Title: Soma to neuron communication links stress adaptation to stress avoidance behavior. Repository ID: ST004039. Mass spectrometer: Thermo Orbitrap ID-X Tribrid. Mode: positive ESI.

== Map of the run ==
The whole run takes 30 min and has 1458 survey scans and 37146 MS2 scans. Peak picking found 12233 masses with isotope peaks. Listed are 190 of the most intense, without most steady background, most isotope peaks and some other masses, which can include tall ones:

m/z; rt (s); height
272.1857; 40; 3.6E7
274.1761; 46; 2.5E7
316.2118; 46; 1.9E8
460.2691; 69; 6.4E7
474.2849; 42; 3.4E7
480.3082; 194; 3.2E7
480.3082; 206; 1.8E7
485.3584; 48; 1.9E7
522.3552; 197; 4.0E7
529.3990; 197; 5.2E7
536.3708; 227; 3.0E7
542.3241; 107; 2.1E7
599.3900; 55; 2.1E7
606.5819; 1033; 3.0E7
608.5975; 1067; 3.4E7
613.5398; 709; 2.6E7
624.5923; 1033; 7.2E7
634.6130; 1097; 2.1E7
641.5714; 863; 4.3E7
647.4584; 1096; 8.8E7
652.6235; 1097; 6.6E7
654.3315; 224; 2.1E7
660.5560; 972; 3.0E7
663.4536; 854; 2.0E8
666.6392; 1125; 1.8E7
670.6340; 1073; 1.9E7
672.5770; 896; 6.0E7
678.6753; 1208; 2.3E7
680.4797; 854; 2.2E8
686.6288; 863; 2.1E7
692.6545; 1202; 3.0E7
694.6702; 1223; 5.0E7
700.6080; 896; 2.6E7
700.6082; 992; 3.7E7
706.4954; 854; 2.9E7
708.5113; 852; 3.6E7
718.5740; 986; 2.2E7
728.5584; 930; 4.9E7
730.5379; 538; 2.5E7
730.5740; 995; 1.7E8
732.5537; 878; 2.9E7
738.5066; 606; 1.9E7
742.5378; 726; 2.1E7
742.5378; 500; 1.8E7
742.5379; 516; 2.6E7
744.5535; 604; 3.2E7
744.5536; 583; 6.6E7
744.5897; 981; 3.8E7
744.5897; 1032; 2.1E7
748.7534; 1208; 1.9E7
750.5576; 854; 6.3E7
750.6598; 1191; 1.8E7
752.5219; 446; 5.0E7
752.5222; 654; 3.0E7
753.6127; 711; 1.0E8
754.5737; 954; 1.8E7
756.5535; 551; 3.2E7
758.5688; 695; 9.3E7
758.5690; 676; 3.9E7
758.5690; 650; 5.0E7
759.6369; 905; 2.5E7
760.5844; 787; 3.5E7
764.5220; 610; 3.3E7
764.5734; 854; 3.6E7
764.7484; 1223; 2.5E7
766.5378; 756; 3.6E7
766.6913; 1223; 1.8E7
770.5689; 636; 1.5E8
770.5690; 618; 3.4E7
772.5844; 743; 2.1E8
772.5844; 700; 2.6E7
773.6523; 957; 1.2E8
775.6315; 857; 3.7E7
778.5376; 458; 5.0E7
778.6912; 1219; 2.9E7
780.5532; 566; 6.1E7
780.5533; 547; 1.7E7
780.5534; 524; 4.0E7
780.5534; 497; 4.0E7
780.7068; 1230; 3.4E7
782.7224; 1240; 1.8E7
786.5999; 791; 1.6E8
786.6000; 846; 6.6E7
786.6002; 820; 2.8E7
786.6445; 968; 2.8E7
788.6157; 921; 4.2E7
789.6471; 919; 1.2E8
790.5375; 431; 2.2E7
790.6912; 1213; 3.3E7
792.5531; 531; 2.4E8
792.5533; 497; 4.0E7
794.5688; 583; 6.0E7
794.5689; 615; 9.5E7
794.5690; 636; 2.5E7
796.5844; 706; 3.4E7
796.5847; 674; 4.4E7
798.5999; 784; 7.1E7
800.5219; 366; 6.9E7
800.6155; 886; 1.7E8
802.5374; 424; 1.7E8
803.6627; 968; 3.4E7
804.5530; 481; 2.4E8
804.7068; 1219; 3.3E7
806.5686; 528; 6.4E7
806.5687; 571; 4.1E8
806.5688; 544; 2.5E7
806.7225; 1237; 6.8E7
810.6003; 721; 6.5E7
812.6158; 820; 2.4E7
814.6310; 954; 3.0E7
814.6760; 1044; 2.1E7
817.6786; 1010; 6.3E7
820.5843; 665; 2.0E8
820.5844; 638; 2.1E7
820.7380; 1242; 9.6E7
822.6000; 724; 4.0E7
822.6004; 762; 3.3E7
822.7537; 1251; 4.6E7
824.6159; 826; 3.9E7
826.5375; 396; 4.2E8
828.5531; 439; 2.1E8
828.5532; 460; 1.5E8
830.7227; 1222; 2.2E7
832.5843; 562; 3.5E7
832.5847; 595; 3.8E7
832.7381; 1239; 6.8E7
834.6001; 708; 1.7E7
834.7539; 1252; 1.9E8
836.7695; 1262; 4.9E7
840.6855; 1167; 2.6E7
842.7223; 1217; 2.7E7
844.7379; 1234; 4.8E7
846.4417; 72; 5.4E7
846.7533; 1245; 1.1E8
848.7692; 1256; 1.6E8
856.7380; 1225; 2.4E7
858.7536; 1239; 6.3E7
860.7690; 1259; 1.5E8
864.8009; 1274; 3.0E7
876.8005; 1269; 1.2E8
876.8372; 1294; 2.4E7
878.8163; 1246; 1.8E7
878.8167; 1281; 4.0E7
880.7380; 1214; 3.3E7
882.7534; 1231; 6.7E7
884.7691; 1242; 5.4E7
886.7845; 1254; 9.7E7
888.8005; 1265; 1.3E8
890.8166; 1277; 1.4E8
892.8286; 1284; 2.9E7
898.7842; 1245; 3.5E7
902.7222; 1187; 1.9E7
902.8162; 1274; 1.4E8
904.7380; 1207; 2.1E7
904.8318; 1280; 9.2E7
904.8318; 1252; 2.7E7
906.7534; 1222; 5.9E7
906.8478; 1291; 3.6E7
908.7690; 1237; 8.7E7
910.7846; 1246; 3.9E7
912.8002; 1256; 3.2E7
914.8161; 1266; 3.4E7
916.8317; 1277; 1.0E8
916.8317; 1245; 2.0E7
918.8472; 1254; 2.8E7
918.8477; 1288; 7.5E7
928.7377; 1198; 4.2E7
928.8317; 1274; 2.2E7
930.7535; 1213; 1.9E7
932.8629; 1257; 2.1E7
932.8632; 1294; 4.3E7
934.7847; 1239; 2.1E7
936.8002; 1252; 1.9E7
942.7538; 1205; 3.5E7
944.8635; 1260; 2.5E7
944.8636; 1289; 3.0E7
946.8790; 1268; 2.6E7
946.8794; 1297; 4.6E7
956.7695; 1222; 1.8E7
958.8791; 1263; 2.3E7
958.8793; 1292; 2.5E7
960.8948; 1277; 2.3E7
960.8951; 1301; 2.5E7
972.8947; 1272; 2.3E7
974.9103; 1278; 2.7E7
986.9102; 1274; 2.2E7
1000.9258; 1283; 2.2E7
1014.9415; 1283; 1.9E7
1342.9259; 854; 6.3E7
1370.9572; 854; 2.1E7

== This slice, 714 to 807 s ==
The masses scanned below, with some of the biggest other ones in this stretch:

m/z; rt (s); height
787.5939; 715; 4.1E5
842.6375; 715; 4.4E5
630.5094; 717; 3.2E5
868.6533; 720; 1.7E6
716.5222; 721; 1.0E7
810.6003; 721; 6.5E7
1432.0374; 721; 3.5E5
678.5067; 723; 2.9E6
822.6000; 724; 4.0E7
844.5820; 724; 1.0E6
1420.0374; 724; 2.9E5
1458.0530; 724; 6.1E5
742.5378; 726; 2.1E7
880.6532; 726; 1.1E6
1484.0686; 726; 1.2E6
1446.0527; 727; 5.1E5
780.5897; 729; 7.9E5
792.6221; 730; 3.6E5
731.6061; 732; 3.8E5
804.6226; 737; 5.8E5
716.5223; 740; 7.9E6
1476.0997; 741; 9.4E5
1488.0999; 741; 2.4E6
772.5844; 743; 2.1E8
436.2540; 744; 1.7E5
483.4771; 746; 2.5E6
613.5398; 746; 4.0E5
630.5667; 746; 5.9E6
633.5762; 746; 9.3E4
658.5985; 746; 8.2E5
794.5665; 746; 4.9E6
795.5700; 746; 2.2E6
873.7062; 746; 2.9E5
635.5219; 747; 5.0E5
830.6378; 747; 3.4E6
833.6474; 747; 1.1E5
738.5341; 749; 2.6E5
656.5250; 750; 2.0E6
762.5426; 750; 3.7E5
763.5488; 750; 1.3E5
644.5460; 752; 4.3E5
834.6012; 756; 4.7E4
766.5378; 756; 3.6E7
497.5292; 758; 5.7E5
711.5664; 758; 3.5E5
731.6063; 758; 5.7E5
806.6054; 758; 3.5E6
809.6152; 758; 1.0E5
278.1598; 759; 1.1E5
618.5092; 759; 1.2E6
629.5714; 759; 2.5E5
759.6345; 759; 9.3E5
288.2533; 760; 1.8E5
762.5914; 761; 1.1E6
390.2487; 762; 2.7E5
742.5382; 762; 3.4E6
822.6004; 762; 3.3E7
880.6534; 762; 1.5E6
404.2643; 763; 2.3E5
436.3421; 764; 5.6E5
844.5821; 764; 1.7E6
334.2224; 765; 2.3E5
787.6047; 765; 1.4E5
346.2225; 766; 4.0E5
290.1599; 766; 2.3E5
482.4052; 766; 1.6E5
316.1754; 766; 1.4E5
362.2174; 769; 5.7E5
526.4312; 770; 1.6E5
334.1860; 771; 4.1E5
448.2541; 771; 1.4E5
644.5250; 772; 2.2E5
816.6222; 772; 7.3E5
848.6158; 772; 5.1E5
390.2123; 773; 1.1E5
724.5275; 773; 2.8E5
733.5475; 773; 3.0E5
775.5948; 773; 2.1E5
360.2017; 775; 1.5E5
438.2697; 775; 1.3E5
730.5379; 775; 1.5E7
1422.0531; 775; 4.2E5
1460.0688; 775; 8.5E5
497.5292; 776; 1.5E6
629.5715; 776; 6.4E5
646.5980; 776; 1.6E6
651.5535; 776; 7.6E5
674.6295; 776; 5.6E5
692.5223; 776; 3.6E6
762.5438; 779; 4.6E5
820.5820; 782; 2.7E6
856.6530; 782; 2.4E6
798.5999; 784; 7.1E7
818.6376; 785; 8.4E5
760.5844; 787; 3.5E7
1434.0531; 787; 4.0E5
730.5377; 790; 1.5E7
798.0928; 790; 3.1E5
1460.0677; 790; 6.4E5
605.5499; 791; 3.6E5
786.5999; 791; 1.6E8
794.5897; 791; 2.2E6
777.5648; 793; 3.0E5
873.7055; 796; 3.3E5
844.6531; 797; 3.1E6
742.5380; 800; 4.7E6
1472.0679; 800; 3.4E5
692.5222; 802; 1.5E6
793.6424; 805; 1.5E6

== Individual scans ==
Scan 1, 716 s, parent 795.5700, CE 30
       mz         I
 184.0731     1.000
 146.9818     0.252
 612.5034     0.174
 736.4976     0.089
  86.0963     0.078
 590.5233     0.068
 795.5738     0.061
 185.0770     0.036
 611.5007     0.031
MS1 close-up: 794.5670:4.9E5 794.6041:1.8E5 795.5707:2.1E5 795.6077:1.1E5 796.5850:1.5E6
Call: Best ion formula, uncertain: C43H82NNaO8P+. Class: Glycerophospholipids. The selected precursor is its M+1 isotope peak.

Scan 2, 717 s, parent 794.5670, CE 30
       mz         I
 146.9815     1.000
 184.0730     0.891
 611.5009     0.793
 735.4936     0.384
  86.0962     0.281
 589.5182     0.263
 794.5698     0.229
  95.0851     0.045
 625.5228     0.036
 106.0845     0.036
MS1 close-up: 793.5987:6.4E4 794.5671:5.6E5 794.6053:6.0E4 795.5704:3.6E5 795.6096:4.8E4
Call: Best ion formula, uncertain: C43H82NNaO8P+. Class: Glycerophospholipids.
Peak assignments:
  794.5698 C43H82NNaO8P+ (precursor)
  735.4936 C40H73NaO8P+
  589.5182 C38H69O4+
  146.9815 C2H5NaO4P+
  95.0851 C7H11+
  86.0962 C5H12N+

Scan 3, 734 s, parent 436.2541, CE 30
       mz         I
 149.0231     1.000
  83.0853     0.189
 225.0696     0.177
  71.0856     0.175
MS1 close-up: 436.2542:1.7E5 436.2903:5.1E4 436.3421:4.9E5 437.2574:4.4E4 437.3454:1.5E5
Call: Best ion formula, uncertain: C20H38NO9+. This spectrum alone may not be enough to confirm it. The spectrum may be mixed.
Peak assignments:
  149.0231 C8H5O3+
  83.0853 C6H11+
  71.0856 C5H11+

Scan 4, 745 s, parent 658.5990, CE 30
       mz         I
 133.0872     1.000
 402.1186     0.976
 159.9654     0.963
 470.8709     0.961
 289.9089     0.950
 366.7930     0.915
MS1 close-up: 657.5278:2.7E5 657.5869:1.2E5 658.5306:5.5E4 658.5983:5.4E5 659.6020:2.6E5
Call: Reads as inorganic or metal-containing ion.

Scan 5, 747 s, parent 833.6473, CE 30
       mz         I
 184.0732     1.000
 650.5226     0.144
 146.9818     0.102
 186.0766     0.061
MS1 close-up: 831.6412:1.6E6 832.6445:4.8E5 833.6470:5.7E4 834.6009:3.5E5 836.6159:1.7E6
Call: Best ion formula, uncertain: C47H91N2NaO6P+. This ion alone may not settle the call.
Peak assignments:
  650.5226 C37H74NNaO4P+
  146.9818 C2H5NaO4P+

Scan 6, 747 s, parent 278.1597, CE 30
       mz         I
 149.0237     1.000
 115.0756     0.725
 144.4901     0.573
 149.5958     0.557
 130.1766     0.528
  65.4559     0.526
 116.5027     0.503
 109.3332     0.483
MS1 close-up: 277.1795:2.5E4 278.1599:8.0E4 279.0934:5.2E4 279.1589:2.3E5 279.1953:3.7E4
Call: Best ion formula, uncertain: C12H24NO6+. This ion alone may not settle the call. Much of the strong signal is not assigned to this ion.

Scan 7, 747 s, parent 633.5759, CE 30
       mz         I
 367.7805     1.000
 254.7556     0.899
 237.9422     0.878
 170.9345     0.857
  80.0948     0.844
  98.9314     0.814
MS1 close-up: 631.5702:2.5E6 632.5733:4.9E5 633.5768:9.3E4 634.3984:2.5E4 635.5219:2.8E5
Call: Reads as inorganic or metal-containing ion.

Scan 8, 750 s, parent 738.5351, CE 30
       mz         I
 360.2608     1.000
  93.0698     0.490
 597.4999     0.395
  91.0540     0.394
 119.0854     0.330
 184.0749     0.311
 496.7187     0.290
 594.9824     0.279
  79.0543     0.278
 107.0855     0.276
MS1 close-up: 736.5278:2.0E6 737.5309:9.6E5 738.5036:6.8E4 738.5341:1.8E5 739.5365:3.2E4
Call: Small ions: 119.0854 C9H11+, 107.0855 C8H11+, 93.0698 C7H9+, 91.0540 C7H7+, 79.0543 C6H7+. Possible markers: 91.0540 (benzyl or tropylium).

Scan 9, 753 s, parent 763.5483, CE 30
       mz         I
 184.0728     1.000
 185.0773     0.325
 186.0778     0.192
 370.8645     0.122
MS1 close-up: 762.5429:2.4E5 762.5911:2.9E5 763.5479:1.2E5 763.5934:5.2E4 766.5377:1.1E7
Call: Likely the lipid PC O-36:7 (C44H76NO7P, [M+H]+). The selected precursor is its M+1 isotope peak.

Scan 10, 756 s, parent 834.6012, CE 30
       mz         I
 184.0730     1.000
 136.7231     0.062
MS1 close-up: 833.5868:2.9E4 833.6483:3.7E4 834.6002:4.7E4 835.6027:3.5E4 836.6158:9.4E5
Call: Composition C48H85NO8P+; not identified further. A better scan would help confirm this.
Peak assignments:
  184.0730 C5H15NO4P+

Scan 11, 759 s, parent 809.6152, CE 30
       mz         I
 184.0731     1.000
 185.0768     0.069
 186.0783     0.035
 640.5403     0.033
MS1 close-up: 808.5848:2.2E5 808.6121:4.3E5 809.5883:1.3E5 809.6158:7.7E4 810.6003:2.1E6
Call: Best ion formula, uncertain: C46H86N2O7P+. This ion alone may not settle the call. The spectrum may be mixed.
Peak assignments:
  184.0731 C5H15NO4P+

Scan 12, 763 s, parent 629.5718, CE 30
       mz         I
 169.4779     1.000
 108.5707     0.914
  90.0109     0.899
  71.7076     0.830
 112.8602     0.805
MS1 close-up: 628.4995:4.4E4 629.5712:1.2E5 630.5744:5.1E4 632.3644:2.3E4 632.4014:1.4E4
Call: Best ion formula, uncertain: C38H77O6+. A better scan would help confirm this. Much of the strong signal is not assigned to this ion.

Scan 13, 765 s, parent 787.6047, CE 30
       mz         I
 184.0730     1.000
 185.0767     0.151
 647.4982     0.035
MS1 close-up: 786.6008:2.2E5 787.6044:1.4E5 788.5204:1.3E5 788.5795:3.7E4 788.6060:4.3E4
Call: Composition C44H85NO8P+; not identified further. Class: Glycerophospholipids. The selected precursor is its M+1 isotope peak.

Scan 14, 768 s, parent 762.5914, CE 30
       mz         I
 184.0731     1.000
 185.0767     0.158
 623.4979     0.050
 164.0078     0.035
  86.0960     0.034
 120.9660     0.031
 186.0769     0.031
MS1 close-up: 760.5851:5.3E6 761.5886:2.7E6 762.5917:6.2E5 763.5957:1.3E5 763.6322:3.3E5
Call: Likely the lipid PC 34:1 (C42H82NO8P, [M+H]+). The selected precursor is its M+2 isotope peak.

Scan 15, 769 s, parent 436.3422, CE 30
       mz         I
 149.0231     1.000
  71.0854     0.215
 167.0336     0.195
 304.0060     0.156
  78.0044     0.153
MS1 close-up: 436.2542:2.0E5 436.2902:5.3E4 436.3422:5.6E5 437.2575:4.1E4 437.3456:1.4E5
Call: C26H46NO4+; most likely C26H42O4 as [M+NH4]+. No structure assigned. Class: Benzene and substituted derivatives.
Peak assignments:
  167.0336 C8H7O4+
  149.0231 C8H5O3+
  71.0854 C5H11+
Possible structures for C26H42O4 [M+NH4]+ (probability):
  Dinonyl phthalate, CCCCCCCCCOC(=O)c1ccccc1C(=O)OCCCCCCCCC (0.11)
  Octyl decyl phthalate, CCCCCCCCCCOC(=O)c1ccccc1C(=O)OCCCCCCCC (0.05)
  1-O-heptyl 2-O-undecyl benzene-1,2-dicarboxylate, CCCCCCCCCCCOC(=O)c1ccccc1C(=O)OCCCCCCC (0.04)
  bis(2-ethylheptyl) benzene-1,2-dicarboxylate, CCCCCC(CC)COC(=O)c1ccccc1C(=O)OCC(CC)CCCCC (0.03)
  something else (0.77)

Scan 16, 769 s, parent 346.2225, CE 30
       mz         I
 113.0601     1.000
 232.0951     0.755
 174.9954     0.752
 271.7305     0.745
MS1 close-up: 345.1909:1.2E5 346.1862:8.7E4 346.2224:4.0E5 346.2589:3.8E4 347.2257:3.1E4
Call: Best ion formula, uncertain: C17H32NO6+. A better scan would help confirm this.

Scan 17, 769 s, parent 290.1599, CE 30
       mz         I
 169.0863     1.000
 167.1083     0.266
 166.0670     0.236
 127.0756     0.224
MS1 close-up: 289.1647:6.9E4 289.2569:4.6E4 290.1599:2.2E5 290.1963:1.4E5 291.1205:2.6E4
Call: C13H24NO6+; most likely C13H20O6 as [M+NH4]+. No structure assigned. A better scan would help confirm this.
Peak assignments:
  169.0863 C9H13O3+
  127.0756 C7H11O2+

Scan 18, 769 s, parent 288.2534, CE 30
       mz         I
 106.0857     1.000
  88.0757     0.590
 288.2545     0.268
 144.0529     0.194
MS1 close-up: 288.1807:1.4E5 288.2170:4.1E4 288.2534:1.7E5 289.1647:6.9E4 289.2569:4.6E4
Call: [M+H]+ of C16H33NO3; a weak lead is Lauryl diethanolamide, CCCCCCCCCCCC(=O)N(CCO)CCO or something close to it. Class: Fatty Acyls. The spectrum may be mixed.
Peak assignments:
  288.2545 C16H34NO3+ (precursor)
  106.0857 C4H12NO2+
  88.0757 C4H10NO+
Possible structures for C16H33NO3 [M+H]+ (probability):
  Lauryl diethanolamide, CCCCCCCCCCCC(=O)N(CCO)CCO (0.32)
  something else (0.68)

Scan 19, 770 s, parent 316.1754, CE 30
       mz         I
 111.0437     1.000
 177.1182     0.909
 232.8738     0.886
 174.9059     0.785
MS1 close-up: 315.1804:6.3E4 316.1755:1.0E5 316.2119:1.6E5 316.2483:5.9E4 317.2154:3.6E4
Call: Best ion formula, uncertain: C15H26NO6+. A better scan would help confirm this. Much of the strong signal is not assigned to this ion. The spectrum may be mixed.

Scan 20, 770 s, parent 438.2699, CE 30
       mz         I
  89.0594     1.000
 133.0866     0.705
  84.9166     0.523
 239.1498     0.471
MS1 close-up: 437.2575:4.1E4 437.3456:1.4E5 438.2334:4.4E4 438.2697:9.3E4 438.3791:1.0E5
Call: Best ion formula, uncertain: C20H40NO9+. This spectrum alone may not be enough to confirm it. The spectrum may be mixed.
Peak assignments:
  133.0866 C6H13O3+
  89.0594 C4H9O2+

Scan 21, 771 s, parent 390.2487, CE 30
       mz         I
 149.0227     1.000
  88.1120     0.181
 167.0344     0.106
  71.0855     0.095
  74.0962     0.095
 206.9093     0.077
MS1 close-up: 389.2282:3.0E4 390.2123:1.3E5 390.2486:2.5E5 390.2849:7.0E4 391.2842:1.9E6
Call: Small ions: 149.0227 C8H5O3+, 88.1120 C5H14N+, 74.0962 C4H12N+, 71.0855 C5H11+. Possible markers: 149.0227 (phthalate).

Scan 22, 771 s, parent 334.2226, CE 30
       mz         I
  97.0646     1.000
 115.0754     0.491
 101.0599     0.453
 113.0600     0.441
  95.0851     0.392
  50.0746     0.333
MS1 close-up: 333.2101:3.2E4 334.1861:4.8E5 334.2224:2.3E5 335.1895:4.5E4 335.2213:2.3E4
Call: Best ion formula, uncertain: C16H32NO6+. The spectrum may be mixed.
Peak assignments:
  115.0754 C6H11O2+
  113.0600 C6H9O2+
  101.0599 C5H9O2+
  97.0646 C6H9O+
  95.0851 C7H11+

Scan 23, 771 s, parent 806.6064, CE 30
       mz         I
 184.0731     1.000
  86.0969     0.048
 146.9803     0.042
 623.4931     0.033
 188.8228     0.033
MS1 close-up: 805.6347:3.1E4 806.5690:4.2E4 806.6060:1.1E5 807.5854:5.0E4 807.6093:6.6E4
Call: Best ion formula, uncertain: C47H85NO7P+.
Peak assignments:
  184.0731 C5H15NO4P+
  86.0969 C5H12N+

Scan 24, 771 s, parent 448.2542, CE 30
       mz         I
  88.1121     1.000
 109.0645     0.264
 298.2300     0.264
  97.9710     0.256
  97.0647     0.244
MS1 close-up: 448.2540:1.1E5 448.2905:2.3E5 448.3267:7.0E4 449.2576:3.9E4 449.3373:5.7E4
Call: Small ions: 109.0645 C7H9O+, 97.0647 C6H9O+, 88.1121 C5H14N+. The spectrum may be mixed.

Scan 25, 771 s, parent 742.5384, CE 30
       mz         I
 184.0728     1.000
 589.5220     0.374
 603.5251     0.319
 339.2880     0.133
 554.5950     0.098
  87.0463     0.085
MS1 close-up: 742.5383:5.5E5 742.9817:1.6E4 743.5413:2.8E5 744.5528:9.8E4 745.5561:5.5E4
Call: Best ion formula, uncertain: C41H77NO8P+. Class: Glycerophospholipids.
Peak assignments:
  339.2880 C21H39O3+
  184.0728 C5H15NO4P+

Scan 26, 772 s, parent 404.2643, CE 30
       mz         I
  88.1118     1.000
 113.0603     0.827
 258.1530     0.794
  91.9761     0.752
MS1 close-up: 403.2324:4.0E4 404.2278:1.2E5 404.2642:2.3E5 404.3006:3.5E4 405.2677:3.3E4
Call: Best ion formula, uncertain: C20H38NO7+. A better scan would help confirm this.
Peak assignments:
  113.0603 C6H9O2+
  88.1118 C5H14N+

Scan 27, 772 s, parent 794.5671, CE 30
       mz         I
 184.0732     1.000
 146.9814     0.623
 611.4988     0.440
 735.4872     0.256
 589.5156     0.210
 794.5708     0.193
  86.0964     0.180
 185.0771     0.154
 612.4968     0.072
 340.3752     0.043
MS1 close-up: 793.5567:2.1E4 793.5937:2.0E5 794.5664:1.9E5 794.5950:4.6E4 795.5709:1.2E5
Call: Best ion formula, uncertain: C43H82NNaO8P+. Class: Glycerophospholipids.
Peak assignments:
  794.5708 C43H82NNaO8P+ (precursor)
  612.4968 C32H71NO7P+
  589.5156 C36H70NaO4+
  146.9814 C2H5NaO4P+
  86.0964 C5H12N+

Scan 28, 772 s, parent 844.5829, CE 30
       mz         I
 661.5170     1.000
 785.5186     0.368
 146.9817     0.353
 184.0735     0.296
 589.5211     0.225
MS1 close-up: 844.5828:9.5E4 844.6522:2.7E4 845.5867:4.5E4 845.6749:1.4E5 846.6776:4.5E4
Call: C47H84NNaO8P+; most likely C47H84NO8P as [M+Na]+. No structure assigned. Class: Glycerophospholipids.
Peak assignments:
  589.5211 C41H67NO+•
  146.9817 C2H5NaO4P+

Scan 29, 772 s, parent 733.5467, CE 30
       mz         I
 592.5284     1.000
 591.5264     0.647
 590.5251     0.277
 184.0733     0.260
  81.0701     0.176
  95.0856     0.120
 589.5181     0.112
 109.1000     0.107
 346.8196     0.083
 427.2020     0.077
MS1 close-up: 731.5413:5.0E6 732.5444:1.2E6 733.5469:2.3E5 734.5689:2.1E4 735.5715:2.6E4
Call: Best ion formula, uncertain: C39H78N2O8P+. This ion alone may not settle the call.
Peak assignments:
  592.5284 C37H70NO4+
  590.5251 C34H73NO4P+
  589.5181 C38H69O4+
  184.0733 C5H15NO4P+
  109.1000 C8H13+
  95.0856 C7H11+
  81.0701 C6H9+

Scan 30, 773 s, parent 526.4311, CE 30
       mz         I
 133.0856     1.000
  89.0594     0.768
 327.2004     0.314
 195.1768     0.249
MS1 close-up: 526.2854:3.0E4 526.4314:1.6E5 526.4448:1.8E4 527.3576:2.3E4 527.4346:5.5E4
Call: Best ion formula, uncertain: C27H60NO8+. Class: Organooxygen compounds.
Peak assignments:
  327.2004 C14H31O8+

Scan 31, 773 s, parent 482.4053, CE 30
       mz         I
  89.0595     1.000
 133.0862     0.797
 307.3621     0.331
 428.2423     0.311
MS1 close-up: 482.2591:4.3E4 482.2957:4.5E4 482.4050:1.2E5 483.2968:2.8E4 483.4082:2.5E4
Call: C25H56NO7+; most likely C25H52O7 as [M+NH4]+. No structure assigned. Class: Organooxygen compounds. A better scan would help confirm this. The spectrum may be mixed.

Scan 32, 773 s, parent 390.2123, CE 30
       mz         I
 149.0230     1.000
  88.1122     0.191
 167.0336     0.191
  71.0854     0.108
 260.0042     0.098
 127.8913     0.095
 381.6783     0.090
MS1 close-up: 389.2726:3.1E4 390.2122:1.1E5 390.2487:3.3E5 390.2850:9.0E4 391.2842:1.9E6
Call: Small ions: 88.1122 C5H14N+, 71.0854 C5H11+. The spectrum may be mixed.

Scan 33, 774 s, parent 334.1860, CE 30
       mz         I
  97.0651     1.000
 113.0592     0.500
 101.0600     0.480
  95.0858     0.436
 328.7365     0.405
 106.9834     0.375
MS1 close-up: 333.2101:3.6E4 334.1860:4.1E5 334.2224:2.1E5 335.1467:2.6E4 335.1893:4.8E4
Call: Composition C15H28NO7+; not identified further. A better scan would help confirm this.
Peak assignments:
  113.0592 C6H9O2+
  101.0600 C5H9O2+
  97.0651 C6H9O+
  95.0858 C7H11+

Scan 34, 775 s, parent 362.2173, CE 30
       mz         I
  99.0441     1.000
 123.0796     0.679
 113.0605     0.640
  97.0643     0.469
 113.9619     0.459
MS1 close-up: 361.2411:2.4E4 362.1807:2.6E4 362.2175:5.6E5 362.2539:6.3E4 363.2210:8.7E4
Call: Best ion formula, uncertain: C17H32NO7+.
Peak assignments:
  123.0796 C8H11O+
  99.0441 C5H7O2+
  97.0643 C6H9O+
Possible structures for C17H28O7 [M+NH4]+ (probability):
  [6-oxo-6-(2-prop-2-enoyloxyethoxy)hexyl] 6-hydroxyhexanoate, C=CC(=O)OCCOC(=O)CCCCCOC(=O)CCCCCO (0.18)
  something else (0.82)

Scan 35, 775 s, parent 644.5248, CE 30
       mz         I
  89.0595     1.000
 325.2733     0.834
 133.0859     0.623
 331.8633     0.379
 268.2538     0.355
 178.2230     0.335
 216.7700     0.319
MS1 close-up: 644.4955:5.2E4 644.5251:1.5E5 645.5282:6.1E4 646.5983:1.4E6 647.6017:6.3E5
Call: Best ion formula, uncertain: C40H70NO5+. Class: Glycerolipids.
Peak assignments:
  325.2733 C20H37O3+

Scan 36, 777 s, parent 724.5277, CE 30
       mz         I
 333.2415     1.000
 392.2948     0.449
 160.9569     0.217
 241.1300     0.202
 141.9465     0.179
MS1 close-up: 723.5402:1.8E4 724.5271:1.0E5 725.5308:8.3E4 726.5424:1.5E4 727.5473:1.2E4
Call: Best ion formula, uncertain: C41H75NO7P+. Class: Glycerophospholipids.
Peak assignments:
  392.2948 C27H38NO+
  333.2415 C21H33O3+
  241.1300 C12H19NO4+•

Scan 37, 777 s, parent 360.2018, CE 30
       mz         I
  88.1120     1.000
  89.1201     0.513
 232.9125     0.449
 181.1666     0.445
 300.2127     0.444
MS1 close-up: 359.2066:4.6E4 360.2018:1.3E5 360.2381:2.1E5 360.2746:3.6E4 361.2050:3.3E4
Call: Best ion formula, uncertain: C17H30NO7+. This ion alone may not settle the call. Much of the strong signal is not assigned to this ion. The spectrum may be mixed.

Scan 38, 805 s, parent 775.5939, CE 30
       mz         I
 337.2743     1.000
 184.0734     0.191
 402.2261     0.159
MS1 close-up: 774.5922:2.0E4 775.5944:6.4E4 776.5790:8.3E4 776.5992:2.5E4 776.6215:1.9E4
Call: Best ion formula, uncertain: C42H84N2O8P+. A better scan would help confirm this.
Peak assignments:
  402.2261 C23H32NO5+
  184.0734 C5H15NO4P+

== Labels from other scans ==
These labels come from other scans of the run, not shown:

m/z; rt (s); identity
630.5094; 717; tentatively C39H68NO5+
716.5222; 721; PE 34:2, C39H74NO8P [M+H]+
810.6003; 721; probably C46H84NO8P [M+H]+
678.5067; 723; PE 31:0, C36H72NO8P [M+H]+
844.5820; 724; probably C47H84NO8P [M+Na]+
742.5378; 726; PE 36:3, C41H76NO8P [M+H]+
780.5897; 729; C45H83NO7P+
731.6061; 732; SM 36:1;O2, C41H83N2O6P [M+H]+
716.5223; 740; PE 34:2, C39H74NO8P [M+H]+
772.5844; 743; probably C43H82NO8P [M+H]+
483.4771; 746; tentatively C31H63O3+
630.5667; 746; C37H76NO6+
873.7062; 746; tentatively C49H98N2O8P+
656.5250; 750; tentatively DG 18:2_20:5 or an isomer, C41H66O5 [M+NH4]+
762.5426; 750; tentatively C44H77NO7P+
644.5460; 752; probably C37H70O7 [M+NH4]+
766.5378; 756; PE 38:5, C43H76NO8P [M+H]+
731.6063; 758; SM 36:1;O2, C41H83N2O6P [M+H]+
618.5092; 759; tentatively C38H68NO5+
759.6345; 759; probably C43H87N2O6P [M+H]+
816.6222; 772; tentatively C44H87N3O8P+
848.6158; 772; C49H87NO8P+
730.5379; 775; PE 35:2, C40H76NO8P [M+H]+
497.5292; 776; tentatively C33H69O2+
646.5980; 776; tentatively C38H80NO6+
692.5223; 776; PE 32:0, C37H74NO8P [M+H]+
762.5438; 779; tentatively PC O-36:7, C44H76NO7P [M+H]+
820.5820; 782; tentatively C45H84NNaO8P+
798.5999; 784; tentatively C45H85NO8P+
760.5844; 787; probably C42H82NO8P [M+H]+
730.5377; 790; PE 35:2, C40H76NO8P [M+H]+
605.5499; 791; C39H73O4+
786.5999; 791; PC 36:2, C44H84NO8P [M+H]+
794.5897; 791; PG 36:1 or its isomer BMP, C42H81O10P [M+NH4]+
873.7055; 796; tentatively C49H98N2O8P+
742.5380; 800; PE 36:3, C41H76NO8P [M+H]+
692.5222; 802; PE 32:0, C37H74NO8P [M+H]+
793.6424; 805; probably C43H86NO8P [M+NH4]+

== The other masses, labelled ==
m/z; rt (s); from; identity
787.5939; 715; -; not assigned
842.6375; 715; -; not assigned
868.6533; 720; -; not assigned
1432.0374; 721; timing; probably [2M+H]+ of the molecule that gives 716.5222 (PE 34:2)
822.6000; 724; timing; probably [M+H]+ of the molecule that gives 844.5820 (C47H84NO8P)
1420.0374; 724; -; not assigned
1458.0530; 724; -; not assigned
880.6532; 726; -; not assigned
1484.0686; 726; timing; probably [2M+H]+ of the molecule that gives 742.5378 (PE 36:3)
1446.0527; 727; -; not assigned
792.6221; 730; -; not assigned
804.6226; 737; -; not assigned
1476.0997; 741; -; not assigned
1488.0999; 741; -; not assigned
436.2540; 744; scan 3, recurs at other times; tentatively C20H38NO9+ (the spectrum may be mixed) (perhaps background, or a peak's tail)
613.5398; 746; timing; probably [M+H]+ of the molecule that gives 630.5667 (C37H72O6)
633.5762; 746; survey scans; probably an isotope peak of 630.5667
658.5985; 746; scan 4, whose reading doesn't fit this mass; not assigned
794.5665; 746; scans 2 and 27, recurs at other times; tentatively C43H82NNaO8P+ (perhaps background, or a peak's tail)
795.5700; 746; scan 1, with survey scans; probably an isotope peak of 794.5665
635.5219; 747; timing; probably [M+Na]+ of the molecule that gives 630.5667 (C37H72O6)
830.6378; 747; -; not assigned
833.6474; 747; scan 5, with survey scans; probably an isotope peak of 830.6378, and not the ion that its scan alone suggests
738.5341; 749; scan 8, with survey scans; probably an isotope peak of 736.5278
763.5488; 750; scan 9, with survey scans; probably an isotope peak of 762.5426
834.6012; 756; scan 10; probably C48H85NO8P+
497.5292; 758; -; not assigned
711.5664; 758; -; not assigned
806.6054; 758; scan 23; tentatively C47H85NO7P+
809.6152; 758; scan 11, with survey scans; probably an isotope peak of 806.6054, and not the ion that its scan alone suggests
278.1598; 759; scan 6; tentatively C12H24NO6+ (the spectrum may be mixed)
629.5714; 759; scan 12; tentatively C38H77O6+ (the spectrum may be mixed)
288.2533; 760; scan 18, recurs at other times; tentatively Lauryl diethanolamide or an isomer, C16H33NO3 [M+H]+ (the spectrum may be mixed), usually a lab contaminant (perhaps background, or a peak's tail)
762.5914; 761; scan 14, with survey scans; probably an isotope peak of 760.5849
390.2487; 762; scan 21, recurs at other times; not assigned (perhaps background, or a peak's tail)
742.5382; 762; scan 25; tentatively C41H77NO8P+
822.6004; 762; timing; probably [M+H]+ of the molecule that gives 844.5821 (C47H84NO8P)
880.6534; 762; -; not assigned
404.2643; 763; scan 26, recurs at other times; tentatively C20H38NO7+ (perhaps background, or a peak's tail)
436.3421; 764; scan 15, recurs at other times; probably C26H42O4 [M+NH4]+ (perhaps background, or a peak's tail)
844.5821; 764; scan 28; probably C47H84NO8P [M+Na]+
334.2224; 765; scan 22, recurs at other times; tentatively C16H32NO6+ (the spectrum may be mixed) (perhaps background, or a peak's tail)
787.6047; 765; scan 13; perhaps an isotope peak of C44H85NO8P+
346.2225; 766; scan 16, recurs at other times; tentatively C17H32NO6+ (perhaps background, or a peak's tail)
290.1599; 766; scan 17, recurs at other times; probably C13H20O6 [M+NH4]+ (perhaps background, or a peak's tail)
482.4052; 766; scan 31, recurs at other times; probably C25H52O7 [M+NH4]+ (the spectrum may be mixed) (perhaps background, or a peak's tail)
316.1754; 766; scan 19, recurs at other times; tentatively C15H26NO6+ (the spectrum may be mixed) (perhaps background, or a peak's tail)
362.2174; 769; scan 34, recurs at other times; tentatively C17H32NO7+ (perhaps background, or a peak's tail)
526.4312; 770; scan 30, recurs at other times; tentatively C27H60NO8+ (perhaps background, or a peak's tail)
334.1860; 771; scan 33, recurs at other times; probably C15H28NO7+ (perhaps background, or a peak's tail)
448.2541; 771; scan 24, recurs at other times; not assigned (perhaps background, or a peak's tail)
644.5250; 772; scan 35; tentatively C40H70NO5+
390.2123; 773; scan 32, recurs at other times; not assigned (perhaps background, or a peak's tail)
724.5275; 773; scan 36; tentatively C41H75NO7P+
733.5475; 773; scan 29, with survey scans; probably an isotope peak of 730.5379, and not the ion that its scan alone suggests
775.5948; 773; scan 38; tentatively C42H84N2O8P+
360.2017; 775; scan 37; tentatively C17H30NO7+ (the spectrum may be mixed)
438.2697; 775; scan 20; tentatively C20H40NO9+ (the spectrum may be mixed)
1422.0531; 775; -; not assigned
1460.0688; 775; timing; probably [2M+H]+ of the molecule that gives 730.5379 (PE 35:2)
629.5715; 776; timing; probably [M+H]+ of the molecule that gives 646.5980 (tentatively C38H76O6)
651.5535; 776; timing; probably [M+Na]+ of the molecule that gives 646.5980 (tentatively C38H76O6)
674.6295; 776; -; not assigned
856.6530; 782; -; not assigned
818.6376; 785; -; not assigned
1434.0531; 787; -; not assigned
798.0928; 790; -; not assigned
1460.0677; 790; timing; probably [2M+H]+ of the molecule that gives 730.5377 (PE 35:2)
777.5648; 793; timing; probably [M+H]+ of the molecule that gives 794.5897 (PG 36:1 or its isomer BMP)
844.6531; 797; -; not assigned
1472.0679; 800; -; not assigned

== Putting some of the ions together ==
- At 721 s, 2 masses probably come from one molecule, PE 34:2 (C39H74NO8P): 716.5222 [M+H]+ and 1432.0374 [2M+H]+.
- At 724 s, 2 masses probably come from one molecule, C47H84NO8P: 844.5820 [M+Na]+ and 822.6000 [M+H]+.
- At 726 s, 2 masses probably come from one molecule, PE 36:3 (C41H76NO8P): 742.5378 [M+H]+ and 1484.0686 [2M+H]+.
- At 746 s, 3 masses probably come from one molecule, C37H72O6: 630.5667 [M+NH4]+, 613.5398 [M+H]+ and 635.5219 [M+Na]+.
- At 764 s, 2 masses probably come from one molecule, C47H84NO8P: 844.5821 [M+Na]+ and 822.6004 [M+H]+.
- At 775 s, 2 masses probably come from one molecule, PE 35:2 (C40H76NO8P): 730.5379 [M+H]+ and 1460.0688 [2M+H]+.
- At 776 s, 3 masses probably come from one molecule, C38H76O6: 646.5980 [M+NH4]+, 629.5715 [M+H]+ and 651.5535 [M+Na]+.
- At 790 s, 2 masses probably come from one molecule, PE 35:2 (C40H76NO8P): 730.5377 [M+H]+ and 1460.0677 [2M+H]+.
- At 791 s, 2 masses probably come from one molecule, PG 36:1 or its isomer BMP (C42H81O10P): 794.5897 [M+NH4]+ and 777.5648 [M+H]+.